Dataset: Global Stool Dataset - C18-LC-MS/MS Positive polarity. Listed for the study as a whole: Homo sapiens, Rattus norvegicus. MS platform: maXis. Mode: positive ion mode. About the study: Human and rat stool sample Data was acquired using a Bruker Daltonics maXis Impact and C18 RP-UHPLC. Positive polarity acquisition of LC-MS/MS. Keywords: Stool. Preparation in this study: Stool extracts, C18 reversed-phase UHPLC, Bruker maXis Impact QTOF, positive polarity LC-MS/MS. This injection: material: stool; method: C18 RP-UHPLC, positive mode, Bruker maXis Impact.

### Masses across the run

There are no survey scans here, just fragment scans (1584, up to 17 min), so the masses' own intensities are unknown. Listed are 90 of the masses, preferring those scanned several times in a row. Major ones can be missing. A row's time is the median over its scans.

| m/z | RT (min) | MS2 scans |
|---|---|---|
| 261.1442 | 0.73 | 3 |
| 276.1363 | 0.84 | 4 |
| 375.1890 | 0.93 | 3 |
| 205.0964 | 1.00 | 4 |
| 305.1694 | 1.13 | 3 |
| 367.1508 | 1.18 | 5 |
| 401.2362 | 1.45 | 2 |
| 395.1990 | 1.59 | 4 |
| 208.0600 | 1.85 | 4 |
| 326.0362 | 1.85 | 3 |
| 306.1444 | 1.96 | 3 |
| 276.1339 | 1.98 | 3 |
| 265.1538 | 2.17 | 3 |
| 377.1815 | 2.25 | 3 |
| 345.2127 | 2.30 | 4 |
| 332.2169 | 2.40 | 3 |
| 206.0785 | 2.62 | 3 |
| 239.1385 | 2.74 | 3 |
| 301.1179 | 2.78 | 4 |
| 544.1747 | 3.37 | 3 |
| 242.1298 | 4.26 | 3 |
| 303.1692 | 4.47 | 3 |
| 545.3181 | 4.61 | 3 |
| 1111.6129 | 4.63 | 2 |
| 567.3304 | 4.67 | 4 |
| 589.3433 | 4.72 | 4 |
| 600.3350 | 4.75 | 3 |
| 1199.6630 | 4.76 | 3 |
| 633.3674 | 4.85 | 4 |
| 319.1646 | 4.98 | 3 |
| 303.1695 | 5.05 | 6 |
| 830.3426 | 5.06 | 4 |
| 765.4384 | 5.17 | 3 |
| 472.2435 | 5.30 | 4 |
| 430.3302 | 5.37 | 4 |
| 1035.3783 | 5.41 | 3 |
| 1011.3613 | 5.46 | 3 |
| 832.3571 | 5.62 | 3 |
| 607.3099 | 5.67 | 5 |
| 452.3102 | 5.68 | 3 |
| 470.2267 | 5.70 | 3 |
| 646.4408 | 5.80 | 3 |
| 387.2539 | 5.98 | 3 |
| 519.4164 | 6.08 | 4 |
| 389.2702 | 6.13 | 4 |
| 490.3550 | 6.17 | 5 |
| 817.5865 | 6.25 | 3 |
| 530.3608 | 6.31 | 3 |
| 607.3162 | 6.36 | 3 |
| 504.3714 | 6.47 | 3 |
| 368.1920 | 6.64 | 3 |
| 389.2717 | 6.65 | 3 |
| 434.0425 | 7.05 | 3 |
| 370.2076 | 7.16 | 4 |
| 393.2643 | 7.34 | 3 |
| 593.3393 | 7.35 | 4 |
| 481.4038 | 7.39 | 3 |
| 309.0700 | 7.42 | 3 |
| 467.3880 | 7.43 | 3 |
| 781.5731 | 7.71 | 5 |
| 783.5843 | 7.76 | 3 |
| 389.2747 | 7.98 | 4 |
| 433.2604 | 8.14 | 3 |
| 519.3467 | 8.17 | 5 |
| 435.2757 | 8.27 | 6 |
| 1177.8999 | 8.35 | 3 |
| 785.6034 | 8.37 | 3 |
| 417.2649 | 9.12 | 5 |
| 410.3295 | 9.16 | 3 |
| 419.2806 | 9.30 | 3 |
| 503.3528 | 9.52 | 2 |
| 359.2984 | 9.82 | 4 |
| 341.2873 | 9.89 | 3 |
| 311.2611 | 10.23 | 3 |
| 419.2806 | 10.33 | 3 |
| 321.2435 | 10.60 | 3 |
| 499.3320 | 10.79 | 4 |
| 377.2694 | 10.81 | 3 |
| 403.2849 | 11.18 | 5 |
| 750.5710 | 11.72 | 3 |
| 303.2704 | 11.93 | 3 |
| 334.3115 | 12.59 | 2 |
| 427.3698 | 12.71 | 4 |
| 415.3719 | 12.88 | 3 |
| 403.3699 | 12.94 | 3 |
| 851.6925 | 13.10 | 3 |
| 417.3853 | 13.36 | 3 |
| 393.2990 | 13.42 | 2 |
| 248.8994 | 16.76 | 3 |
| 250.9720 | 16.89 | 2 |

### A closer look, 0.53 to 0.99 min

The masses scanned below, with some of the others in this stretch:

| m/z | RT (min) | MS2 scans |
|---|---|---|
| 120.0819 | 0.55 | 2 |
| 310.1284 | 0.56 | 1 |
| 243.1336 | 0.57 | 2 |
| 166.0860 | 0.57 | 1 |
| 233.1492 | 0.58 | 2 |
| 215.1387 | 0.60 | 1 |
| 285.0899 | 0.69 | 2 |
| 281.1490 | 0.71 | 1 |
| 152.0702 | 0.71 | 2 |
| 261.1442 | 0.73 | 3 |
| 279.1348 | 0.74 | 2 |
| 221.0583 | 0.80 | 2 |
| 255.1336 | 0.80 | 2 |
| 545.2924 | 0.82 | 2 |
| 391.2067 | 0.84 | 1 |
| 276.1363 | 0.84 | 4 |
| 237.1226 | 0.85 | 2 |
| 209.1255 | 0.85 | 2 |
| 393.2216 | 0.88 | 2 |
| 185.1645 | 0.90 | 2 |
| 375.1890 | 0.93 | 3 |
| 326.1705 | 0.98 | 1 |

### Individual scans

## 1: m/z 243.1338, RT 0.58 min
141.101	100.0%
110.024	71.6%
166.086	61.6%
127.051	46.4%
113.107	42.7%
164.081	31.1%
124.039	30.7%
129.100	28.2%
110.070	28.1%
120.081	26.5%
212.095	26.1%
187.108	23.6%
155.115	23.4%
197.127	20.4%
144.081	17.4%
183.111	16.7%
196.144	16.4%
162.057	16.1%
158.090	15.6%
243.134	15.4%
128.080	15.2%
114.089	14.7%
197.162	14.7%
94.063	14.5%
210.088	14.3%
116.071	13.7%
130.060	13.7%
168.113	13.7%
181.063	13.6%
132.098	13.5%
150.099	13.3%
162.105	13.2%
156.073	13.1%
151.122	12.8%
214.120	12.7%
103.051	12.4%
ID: Ion formula probably C11H19N2O4+. A better scan would help confirm this. Estimated probability 0.83.
Fragment ions: m/z 103.051 C3H7N2O2+ (loss of C8H12O2) | m/z 110.024 C5H4NO2+ (loss of C6H15NO2) | m/z 113.107 C6H13N2+ (loss of C5H6O4) | m/z 116.071 C5H10NO2+ (loss of C6H9NO2) | m/z 120.081 C8H10N+ (loss of C3H9NO4) | m/z 124.039 C6H6NO2+ (loss of C5H13NO2) | m/z 127.051 C5H7N2O2+ (loss of C6H12O2) | m/z 141.101 C7H13N2O+ (loss of C4H6O3) | m/z 144.081 C10H10N+ | m/z 151.122 C9H15N2+ (loss of C2H4O4) | m/z 162.057 C9H8NO2+ | m/z 166.086 C9H12NO2+ (loss of C2H7NO2) | m/z 187.108 C8H15N2O3+ (loss of C3H4O) | m/z 243.134 precursor

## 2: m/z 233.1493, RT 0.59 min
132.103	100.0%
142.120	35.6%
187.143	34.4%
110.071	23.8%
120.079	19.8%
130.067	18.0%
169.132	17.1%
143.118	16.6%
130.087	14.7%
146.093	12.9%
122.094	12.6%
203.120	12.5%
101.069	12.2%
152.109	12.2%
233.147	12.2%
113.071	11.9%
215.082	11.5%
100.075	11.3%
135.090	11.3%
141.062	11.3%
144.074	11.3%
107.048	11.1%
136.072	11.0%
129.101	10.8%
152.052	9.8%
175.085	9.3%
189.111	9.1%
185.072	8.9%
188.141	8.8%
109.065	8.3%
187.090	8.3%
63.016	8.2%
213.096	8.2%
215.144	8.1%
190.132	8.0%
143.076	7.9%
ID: Composition C10H21N2O4+; not identified further. A better scan would help confirm this. Estimated probability 0.92.
Fragment ions: m/z 109.065 C7H9O+ | m/z 113.071 C5H9N2O+ (loss of C5H12O3) | m/z 130.067 C9H8N+ | m/z 130.087 C6H12NO2+ (loss of C4H9NO2) | m/z 132.103 C6H14NO2+ (loss of C4H7NO2) | m/z 143.118 C7H15N2O+ (loss of C3H6O3) | m/z 152.109 C9H14NO+ | m/z 187.143 C9H19N2O2+ (loss of CH2O2) | m/z 189.111 C9H17O4+ (loss of CH4N2)
Candidates for C10H20N2O4 [M+H]+, with the chance of each: 2-[(3-amino-2-hydroxybutanoyl)amino]-4-methylpentanoic acid, CC(C)CC(NC(=O)C(O)C(C)N)C(=O)O: 9% | Threonylleucine, CC(C)CC(NC(=O)C(N)C(C)O)C(=O)O: 6% | not listed: 85%

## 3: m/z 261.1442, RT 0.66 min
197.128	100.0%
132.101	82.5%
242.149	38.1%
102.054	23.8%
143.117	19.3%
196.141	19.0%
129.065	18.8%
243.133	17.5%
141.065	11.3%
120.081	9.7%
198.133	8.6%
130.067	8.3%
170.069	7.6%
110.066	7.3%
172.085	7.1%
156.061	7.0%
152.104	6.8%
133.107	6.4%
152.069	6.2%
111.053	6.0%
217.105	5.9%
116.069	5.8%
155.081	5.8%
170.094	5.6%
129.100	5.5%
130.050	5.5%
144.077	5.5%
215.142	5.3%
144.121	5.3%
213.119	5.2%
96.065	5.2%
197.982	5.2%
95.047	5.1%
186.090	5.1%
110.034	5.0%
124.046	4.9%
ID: Ion formula probably C11H21N2O5+. A better scan would help confirm this. Estimated probability 0.85.
Fragment ions: m/z 102.054 C4H8NO2+ (loss of C7H13NO3) | m/z 120.081 C8H10N+ | m/z 129.065 C5H9N2O2+ (loss of C6H12O3) | m/z 130.050 C5H8NO3+ (loss of C6H13NO2) | m/z 141.065 C6H9N2O2+ (loss of C5H12O3) | m/z 197.128 C10H17N2O2+ (loss of CH2O2 + H2O) | m/z 215.142 C10H19N2O3+ (loss of CH2O2) | m/z 243.133 C11H19N2O4+ (loss of H2O)

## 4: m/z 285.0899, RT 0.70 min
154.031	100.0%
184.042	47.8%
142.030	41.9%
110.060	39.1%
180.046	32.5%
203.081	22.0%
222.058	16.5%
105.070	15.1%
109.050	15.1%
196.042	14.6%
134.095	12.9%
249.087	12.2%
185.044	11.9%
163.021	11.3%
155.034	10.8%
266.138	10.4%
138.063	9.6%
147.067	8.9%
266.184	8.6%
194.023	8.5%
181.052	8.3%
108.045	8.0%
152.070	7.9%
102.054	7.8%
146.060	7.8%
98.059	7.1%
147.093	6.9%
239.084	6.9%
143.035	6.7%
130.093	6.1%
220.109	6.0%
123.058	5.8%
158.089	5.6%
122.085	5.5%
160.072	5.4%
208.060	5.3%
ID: Fragments with one fitting formula: 102.054 C4H8NO2+. Candidate ion formulas, none certain: C12H17N2O4S+, score 0.13.

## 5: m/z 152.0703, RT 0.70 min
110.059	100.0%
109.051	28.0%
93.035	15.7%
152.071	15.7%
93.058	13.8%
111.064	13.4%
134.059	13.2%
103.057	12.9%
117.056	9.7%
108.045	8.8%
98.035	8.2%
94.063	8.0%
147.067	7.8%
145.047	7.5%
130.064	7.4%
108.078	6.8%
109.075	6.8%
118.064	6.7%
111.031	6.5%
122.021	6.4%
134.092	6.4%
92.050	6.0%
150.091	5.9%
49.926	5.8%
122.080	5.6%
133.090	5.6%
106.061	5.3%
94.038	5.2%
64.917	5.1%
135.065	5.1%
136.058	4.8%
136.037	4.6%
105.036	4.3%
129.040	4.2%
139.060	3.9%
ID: C8H10NO2+; most likely C8H9NO2 as [M+H]+. No structure assigned. A better scan would help confirm this. Estimated probability 0.82.
Fragment ions: m/z 92.050 C6H6N+ (loss of C2H4O2) | m/z 93.035 C6H5O+ (loss of C2H5NO) | m/z 108.045 C6H6NO+ (loss of C2H4O) | m/z 110.059 C6H8NO+ (loss of C2H2O) | m/z 152.071 precursor

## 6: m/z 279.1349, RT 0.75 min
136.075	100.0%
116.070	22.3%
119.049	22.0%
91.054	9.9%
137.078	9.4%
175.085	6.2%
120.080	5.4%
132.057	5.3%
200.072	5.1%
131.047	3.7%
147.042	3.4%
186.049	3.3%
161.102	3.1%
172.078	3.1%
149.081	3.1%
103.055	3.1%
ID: Likely tyrosyl-proline, NC(Cc1ccc(O)cc1)C(=O)N1CCCC1C(=O)O or a close isomer (C14H18N2O4, [M+H]+). Estimated probability 0.90. Class: Carboxylic acids and derivatives.
Fragment ions: m/z 91.054 C7H7+ (loss of C7H12N2O4) | m/z 116.070 C5H10NO2+ (loss of C9H9NO2) | m/z 119.049 C8H7O+ (loss of C6H12N2O3) | m/z 136.075 C8H10NO+ (loss of C6H9NO3) | m/z 200.072 C12H10NO2+

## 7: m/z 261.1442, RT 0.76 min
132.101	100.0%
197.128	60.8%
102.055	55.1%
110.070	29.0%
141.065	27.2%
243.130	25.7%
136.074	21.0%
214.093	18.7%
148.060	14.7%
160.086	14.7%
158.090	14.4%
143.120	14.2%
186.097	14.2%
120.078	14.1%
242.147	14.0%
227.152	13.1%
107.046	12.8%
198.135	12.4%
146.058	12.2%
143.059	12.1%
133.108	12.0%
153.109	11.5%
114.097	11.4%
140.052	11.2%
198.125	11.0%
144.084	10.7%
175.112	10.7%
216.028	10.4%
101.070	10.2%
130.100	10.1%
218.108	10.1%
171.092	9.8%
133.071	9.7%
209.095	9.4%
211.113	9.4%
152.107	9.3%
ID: Ion formula probably C11H21N2O5+. A better scan would help confirm this. Estimated probability 0.76.
Fragment ions: m/z 101.070 C4H9N2O+ (loss of C7H12O4) | m/z 102.055 C4H8NO2+ (loss of C7H13NO3) | m/z 107.046 C2H7N2O3+ (loss of C9H14O2) | m/z 132.101 C6H14NO2+ (loss of C5H7NO3) | m/z 140.052 C10H6N+ | m/z 143.120 C7H15N2O+ (loss of C4H6O4) | m/z 148.060 C5H10NO4+ (loss of C6H11NO) | m/z 152.107 C9H14NO+ (loss of C2H7NO4) | m/z 171.092 C11H11N2+ | m/z 197.128 C10H17N2O2+ (loss of CH2O2 + H2O)

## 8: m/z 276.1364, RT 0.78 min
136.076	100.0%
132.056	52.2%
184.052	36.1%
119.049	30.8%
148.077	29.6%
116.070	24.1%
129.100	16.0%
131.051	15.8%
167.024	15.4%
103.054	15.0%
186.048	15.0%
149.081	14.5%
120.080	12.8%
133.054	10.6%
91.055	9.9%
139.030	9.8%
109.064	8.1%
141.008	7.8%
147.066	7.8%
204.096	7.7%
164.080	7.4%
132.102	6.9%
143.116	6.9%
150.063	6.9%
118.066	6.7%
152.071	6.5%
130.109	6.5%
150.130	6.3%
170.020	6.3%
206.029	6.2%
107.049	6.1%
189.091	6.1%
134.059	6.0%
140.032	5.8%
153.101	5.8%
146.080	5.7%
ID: Candidate ion formulas, none certain: C14H18N3O3+, score 0.67; C12H23NO4P+, score 0.10. If right, neutral C14H17N3O3, [M+H]+. If C14H18N3O3+: fragments: 153.101 C8H13N2O+, 152.071 C8H10NO2+, 148.077 C9H10NO+, 146.080 C6H12NO3+, 136.076 C8H10NO+, 132.102 C6H14NO2+, 132.056 C7H6N3+, 119.049 C8H7O+, 118.066 C8H8N+, 116.070 C5H10NO2+, 107.049 C7H7O+, 103.054 C8H7+, 91.055 C7H7+.

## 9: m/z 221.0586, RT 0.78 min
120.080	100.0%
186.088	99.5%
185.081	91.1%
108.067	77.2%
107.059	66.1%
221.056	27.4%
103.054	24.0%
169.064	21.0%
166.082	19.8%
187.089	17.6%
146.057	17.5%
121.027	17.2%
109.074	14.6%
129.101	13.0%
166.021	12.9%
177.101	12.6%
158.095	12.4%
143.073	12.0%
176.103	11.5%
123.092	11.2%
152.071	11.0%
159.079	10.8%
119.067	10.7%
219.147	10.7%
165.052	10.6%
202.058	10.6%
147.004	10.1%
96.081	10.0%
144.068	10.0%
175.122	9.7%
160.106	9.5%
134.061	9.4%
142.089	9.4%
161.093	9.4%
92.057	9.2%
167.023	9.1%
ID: Ion formula probably C10H10ClN4+. Estimated probability 0.74.
Fragment ions: m/z 103.054 C8H7+ (loss of C2H3ClN4) | m/z 107.059 C6H7N2+ (loss of C4H3ClN2) | m/z 120.080 C8H10N+ (loss of C2ClN3) | m/z 185.081 C10H9N4+ (loss of HCl)
Candidates for C10H9ClN4 [M+H]+, with the chance of each: 4-N-(6-chloropyridazin-3-yl)benzene-1,4-diamine, Nc1ccc(Nc2ccc(Cl)nn2)cc1: 11% | Nc1ccc(Nc2nccc(Cl)n2)cc1 (in silico): 5% | not listed: 84%

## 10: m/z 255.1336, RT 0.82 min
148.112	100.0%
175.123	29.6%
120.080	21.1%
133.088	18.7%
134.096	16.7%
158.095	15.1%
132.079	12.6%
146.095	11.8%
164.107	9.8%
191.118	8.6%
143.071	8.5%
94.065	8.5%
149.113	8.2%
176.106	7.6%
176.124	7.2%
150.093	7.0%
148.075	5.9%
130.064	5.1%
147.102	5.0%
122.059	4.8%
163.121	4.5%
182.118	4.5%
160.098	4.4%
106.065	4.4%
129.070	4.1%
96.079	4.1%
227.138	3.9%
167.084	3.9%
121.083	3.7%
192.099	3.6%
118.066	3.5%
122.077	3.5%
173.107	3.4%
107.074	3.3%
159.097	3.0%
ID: C12H19N2O4+; most likely C12H18N2O4 as [M+H]+. No structure assigned. Estimated probability 0.87.
Fragment ions: m/z 94.065 C6H8N+ (loss of C6H11NO4) | m/z 106.065 C7H8N+ (loss of C5H11NO4) | m/z 120.080 C8H10N+ (loss of C4H9NO4) | m/z 129.070 C10H9+ | m/z 130.064 C9H8N+ | m/z 133.088 C6H13O3+ (loss of C6H6N2O) | m/z 134.096 C9H12N+ (loss of C3H7NO4) | m/z 143.071 C7H11O3+ (loss of C5H8N2O) | m/z 147.102 C7H15O3+ (loss of C5H4N2O) | m/z 148.075 C9H10NO+ (loss of C3H9NO3) | m/z 148.112 C10H14N+ (loss of C2H5NO4) | m/z 150.093 C9H12NO+ (loss of C3H7NO3) | m/z 164.107 C10H14NO+ (loss of C2H5NO3) | m/z 175.123 C11H15N2+ (loss of CH4O4) | m/z 176.106 C11H14NO+ (loss of CH5NO3) | m/z 182.118 C10H16NO2+ (loss of C2H3NO2) | m/z 191.118 C11H15N2O+ (loss of CH2O2 + H2O)

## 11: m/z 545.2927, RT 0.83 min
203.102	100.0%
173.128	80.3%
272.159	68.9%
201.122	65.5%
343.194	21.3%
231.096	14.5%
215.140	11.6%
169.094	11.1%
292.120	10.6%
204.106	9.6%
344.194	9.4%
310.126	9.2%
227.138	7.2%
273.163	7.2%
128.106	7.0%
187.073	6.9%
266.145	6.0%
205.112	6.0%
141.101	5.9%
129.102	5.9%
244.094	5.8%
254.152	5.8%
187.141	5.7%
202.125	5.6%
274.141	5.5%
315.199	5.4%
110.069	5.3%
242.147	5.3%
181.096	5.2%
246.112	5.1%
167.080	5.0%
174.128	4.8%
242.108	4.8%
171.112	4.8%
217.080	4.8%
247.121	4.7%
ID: C23H41N6O9+; most likely C23H40N6O9 as [M+H]+. No structure assigned. Estimated probability 0.81.
Fragment ions: m/z 129.102 C6H13N2O+ | m/z 174.128 C12H16N+ | m/z 215.140 C10H19N2O3+ | m/z 231.096 C4H15N4O7+ | m/z 242.147 C6H20N5O5+ | m/z 244.094 C9H14N3O5+ | m/z 254.152 C12H20N3O3+ | m/z 266.145 C8H20N5O5+ | m/z 272.159 C7H22N5O6+ | m/z 274.141 C11H20N3O5+ | m/z 310.126 C10H20N3O8+
Candidates for C23H40N6O9 [M+H]+, with the chance of each: CC(NC(=O)C(NC(=O)C(N)C(C)O)C(C)C)C(=O)NC(C)C(=O)N1CCCC1C(=O)NC(CO)C(=O)O: 46% | not listed: 54%

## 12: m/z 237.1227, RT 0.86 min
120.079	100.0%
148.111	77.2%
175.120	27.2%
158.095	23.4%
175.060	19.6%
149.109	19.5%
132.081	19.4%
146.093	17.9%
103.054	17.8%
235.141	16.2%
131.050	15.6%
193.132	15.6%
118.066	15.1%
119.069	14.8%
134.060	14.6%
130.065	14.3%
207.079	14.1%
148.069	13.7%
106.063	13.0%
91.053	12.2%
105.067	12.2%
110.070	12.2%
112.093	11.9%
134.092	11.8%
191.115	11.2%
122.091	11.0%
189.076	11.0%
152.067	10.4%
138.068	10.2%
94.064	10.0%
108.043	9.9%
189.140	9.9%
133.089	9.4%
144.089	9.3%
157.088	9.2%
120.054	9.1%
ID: C12H17N2O3+; most likely C12H16N2O3 as [M+H]+. No structure assigned. A better scan would help confirm this. Estimated probability 0.76.
Fragment ions: m/z 94.064 C6H8N+ (loss of C6H9NO3) | m/z 103.054 C8H7+ (loss of C4H10N2O3) | m/z 105.067 C3H9N2O2+ (loss of C9H8O) | m/z 108.043 C6H6NO+ (loss of C6H11NO2) | m/z 118.066 C8H8N+ (loss of C4H9NO3) | m/z 119.069 C5H11O3+ (loss of C7H6N2) | m/z 130.065 C9H8N+ (loss of C3H9NO3) | m/z 131.050 C9H7O+ (loss of C3H10N2O2) | m/z 132.081 C9H10N+ (loss of C3H7NO3) | m/z 134.060 C8H8NO+ (loss of C4H9NO2) | m/z 148.111 C10H14N+ (loss of C2H3NO3) | m/z 149.109 C9H13N2+ (loss of C3H4O3) | m/z 157.088 C8H13O3+ (loss of C4H4N2)

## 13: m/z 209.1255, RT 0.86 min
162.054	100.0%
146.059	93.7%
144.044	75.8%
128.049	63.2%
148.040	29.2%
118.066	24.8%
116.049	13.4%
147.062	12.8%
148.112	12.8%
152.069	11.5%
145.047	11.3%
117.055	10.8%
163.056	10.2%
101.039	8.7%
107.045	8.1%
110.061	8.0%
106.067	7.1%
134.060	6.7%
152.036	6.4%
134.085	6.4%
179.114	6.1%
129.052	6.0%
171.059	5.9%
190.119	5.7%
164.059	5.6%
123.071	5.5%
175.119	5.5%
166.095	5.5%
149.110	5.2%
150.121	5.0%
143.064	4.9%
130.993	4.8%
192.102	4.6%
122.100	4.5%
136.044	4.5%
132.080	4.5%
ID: Unknown.

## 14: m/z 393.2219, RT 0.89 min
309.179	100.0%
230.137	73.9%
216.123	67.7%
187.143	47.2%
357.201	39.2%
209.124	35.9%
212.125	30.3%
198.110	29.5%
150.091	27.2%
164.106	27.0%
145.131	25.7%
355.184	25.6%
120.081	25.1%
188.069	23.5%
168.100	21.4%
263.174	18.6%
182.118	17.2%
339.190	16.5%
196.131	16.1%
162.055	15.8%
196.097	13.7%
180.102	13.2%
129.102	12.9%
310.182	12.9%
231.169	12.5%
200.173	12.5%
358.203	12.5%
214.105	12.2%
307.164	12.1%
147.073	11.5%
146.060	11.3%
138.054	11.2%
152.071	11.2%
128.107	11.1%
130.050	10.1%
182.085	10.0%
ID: C17H33N2O8+; most likely C17H32N2O8 as [M+H]+. No structure assigned. A better scan would help confirm this. Estimated probability 0.78.
Fragment ions: m/z 120.081 C8H10N+ | m/z 128.107 C7H14NO+ | m/z 129.102 C6H13N2O+ | m/z 130.050 C5H8NO3+ | m/z 146.060 C9H8NO+ | m/z 150.091 C9H12NO+ | m/z 152.071 C8H10NO2+ | m/z 162.055 C9H8NO2+ | m/z 180.102 C10H14NO2+ | m/z 182.118 C10H16NO2+ | m/z 196.097 C10H14NO3+ | m/z 216.123 C10H18NO4+ (loss of C7H15NO4) | m/z 231.169 C11H23N2O3+ (loss of C6H10O5) | m/z 357.201 C17H29N2O6+ (loss of 2 H2O)

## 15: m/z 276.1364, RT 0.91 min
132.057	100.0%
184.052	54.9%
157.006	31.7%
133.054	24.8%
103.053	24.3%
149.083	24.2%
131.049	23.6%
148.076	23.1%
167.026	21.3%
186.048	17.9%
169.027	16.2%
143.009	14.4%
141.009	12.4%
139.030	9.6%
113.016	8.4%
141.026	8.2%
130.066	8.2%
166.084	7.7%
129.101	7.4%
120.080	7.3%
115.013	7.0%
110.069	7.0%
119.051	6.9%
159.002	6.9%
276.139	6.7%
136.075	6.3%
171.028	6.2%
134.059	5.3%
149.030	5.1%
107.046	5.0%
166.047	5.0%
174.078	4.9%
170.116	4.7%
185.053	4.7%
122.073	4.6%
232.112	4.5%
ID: Reads as calcium adduct ion (CaC10H24N2O4+). Estimated probability 0.52.

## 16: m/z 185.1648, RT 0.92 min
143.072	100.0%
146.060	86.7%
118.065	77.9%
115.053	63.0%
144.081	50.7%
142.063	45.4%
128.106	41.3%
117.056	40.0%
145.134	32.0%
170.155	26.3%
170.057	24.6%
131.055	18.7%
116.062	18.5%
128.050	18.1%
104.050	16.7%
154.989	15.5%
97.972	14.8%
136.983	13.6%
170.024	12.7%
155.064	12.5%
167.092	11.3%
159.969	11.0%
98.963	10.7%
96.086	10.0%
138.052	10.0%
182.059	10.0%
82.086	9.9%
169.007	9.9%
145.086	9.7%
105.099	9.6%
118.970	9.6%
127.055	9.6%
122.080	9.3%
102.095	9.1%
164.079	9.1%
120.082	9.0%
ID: Not annotated.

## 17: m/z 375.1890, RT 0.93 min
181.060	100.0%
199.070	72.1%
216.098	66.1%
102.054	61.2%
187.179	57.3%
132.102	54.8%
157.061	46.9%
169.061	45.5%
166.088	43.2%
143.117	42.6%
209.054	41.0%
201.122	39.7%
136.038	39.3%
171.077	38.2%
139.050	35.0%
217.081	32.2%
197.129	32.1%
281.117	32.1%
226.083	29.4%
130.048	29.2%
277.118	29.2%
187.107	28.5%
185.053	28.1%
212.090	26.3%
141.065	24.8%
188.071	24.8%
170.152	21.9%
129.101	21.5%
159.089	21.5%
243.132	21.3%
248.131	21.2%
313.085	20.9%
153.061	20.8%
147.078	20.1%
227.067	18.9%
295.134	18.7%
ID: C15H27N4O7+; most likely C15H26N4O7 as [M+H]+. No structure assigned. A better scan would help confirm this. Estimated probability 0.74.
Fragment ions: m/z 132.102 C6H14NO2+ | m/z 139.050 C6H7N2O2+ | m/z 147.078 C5H11N2O3+ | m/z 157.061 C6H9N2O3+ | m/z 159.089 C5H11N4O2+ | m/z 166.088 C9H12NO2+ | m/z 169.061 C7H9N2O3+ | m/z 171.077 C7H11N2O3+ | m/z 181.060 C8H9N2O3+ (loss of C7H18N2O4) | m/z 188.071 C11H10NO2+ | m/z 197.129 C10H17N2O2+ (loss of C5H10N2O5) | m/z 216.098 C8H14N3O4+ (loss of C7H13NO3) | m/z 217.081 C8H13N2O5+ (loss of C7H14N2O2) | m/z 226.083 C9H12N3O4+ (loss of C6H15NO3) | m/z 227.067 C9H11N2O5+ (loss of C6H16N2O2) | m/z 243.132 C6H19N4O6+ (loss of C9H8O) | m/z 248.131 C14H18NO3+ | m/z 277.118 C14H17N2O4+
Candidates for C15H26N4O7 [M+H]+, with the chance of each: Asn-Glu-Leu, CC(C)CC(NC(=O)C(CCC(=O)O)NC(=O)C(N)CC(N)=O)C(=O)O: 10% | Asn-Glu-Ile, CCC(C)C(NC(=O)C(CCC(=O)O)NC(=O)C(N)CC(N)=O)C(=O)O: 6% | not listed: 84%

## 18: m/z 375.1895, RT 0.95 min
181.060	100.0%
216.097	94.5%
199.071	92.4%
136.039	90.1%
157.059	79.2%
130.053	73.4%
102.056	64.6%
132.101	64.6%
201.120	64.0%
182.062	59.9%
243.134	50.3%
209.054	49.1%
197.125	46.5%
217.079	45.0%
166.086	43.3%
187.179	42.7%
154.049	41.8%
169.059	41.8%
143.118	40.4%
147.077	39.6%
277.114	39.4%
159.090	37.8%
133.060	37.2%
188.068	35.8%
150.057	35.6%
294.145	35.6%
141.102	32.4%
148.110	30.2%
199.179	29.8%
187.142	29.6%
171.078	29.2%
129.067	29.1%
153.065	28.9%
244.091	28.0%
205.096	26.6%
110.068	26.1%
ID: C15H27N4O7+; most likely C15H26N4O7 as [M+H]+. No structure assigned. A better scan would help confirm this. Estimated probability 0.75.
Fragment ions: m/z 102.056 C4H8NO2+ | m/z 129.067 C5H9N2O2+ | m/z 136.039 C7H6NO2+ | m/z 141.102 C7H13N2O+ | m/z 143.118 C7H15N2O+ | m/z 147.077 C5H11N2O3+ | m/z 150.057 C8H8NO2+ | m/z 166.086 C9H12NO2+ | m/z 171.078 C7H11N2O3+ | m/z 181.060 C8H9N2O3+ (loss of C7H18N2O4) | m/z 182.062 C12H8NO+ | m/z 188.068 C6H10N3O4+ (loss of C9H17NO3) | m/z 197.125 C5H17N4O4+ (loss of C10H10O3) | m/z 199.071 C8H11N2O4+ (loss of C7H16N2O3) | m/z 216.097 C8H14N3O4+ (loss of C7H13NO3) | m/z 243.134 C11H19N2O4+ (loss of C4H8N2O3) | m/z 277.114 C9H17N4O6+ (loss of C6H10O) | m/z 294.145 C14H20N3O4+
Candidates for C15H26N4O7 [M+H]+, with the chance of each: Asn-Glu-Leu, CC(C)CC(NC(=O)C(CCC(=O)O)NC(=O)C(N)CC(N)=O)C(=O)O: 10% | Asn-Glu-Ile, CCC(C)C(NC(=O)C(CCC(=O)O)NC(=O)C(N)CC(N)=O)C(=O)O: 6% | not listed: 84%

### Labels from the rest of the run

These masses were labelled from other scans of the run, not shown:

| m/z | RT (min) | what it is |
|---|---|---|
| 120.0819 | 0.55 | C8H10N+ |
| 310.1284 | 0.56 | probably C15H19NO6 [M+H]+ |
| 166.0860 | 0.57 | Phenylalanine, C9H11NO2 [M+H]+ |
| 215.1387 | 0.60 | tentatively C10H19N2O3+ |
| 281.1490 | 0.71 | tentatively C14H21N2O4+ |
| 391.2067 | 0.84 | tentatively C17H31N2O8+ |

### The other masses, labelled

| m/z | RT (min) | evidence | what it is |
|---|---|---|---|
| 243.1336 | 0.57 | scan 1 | tentatively C11H19N2O4+ |
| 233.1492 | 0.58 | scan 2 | probably C10H21N2O4+ |
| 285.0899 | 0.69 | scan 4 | not assigned |
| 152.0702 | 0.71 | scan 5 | probably C8H9NO2 [M+H]+ |
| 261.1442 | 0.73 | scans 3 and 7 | tentatively C11H21N2O5+ |
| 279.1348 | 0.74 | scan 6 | likely tyrosyl-proline or an isomer, C14H18N2O4 [M+H]+ |
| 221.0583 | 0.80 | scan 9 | tentatively C10H10ClN4+ |
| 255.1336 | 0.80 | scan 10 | probably C12H18N2O4 [M+H]+ |
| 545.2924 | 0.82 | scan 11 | probably C23H40N6O9 [M+H]+ |
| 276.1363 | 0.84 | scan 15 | probably a calcium adduct ion |
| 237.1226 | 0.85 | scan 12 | probably C12H16N2O3 [M+H]+ |
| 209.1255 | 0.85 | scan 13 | not assigned |
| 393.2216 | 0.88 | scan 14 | probably C17H32N2O8 [M+H]+ |
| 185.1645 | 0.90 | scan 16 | not assigned |
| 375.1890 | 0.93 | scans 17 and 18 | probably C15H26N4O7 [M+H]+ |
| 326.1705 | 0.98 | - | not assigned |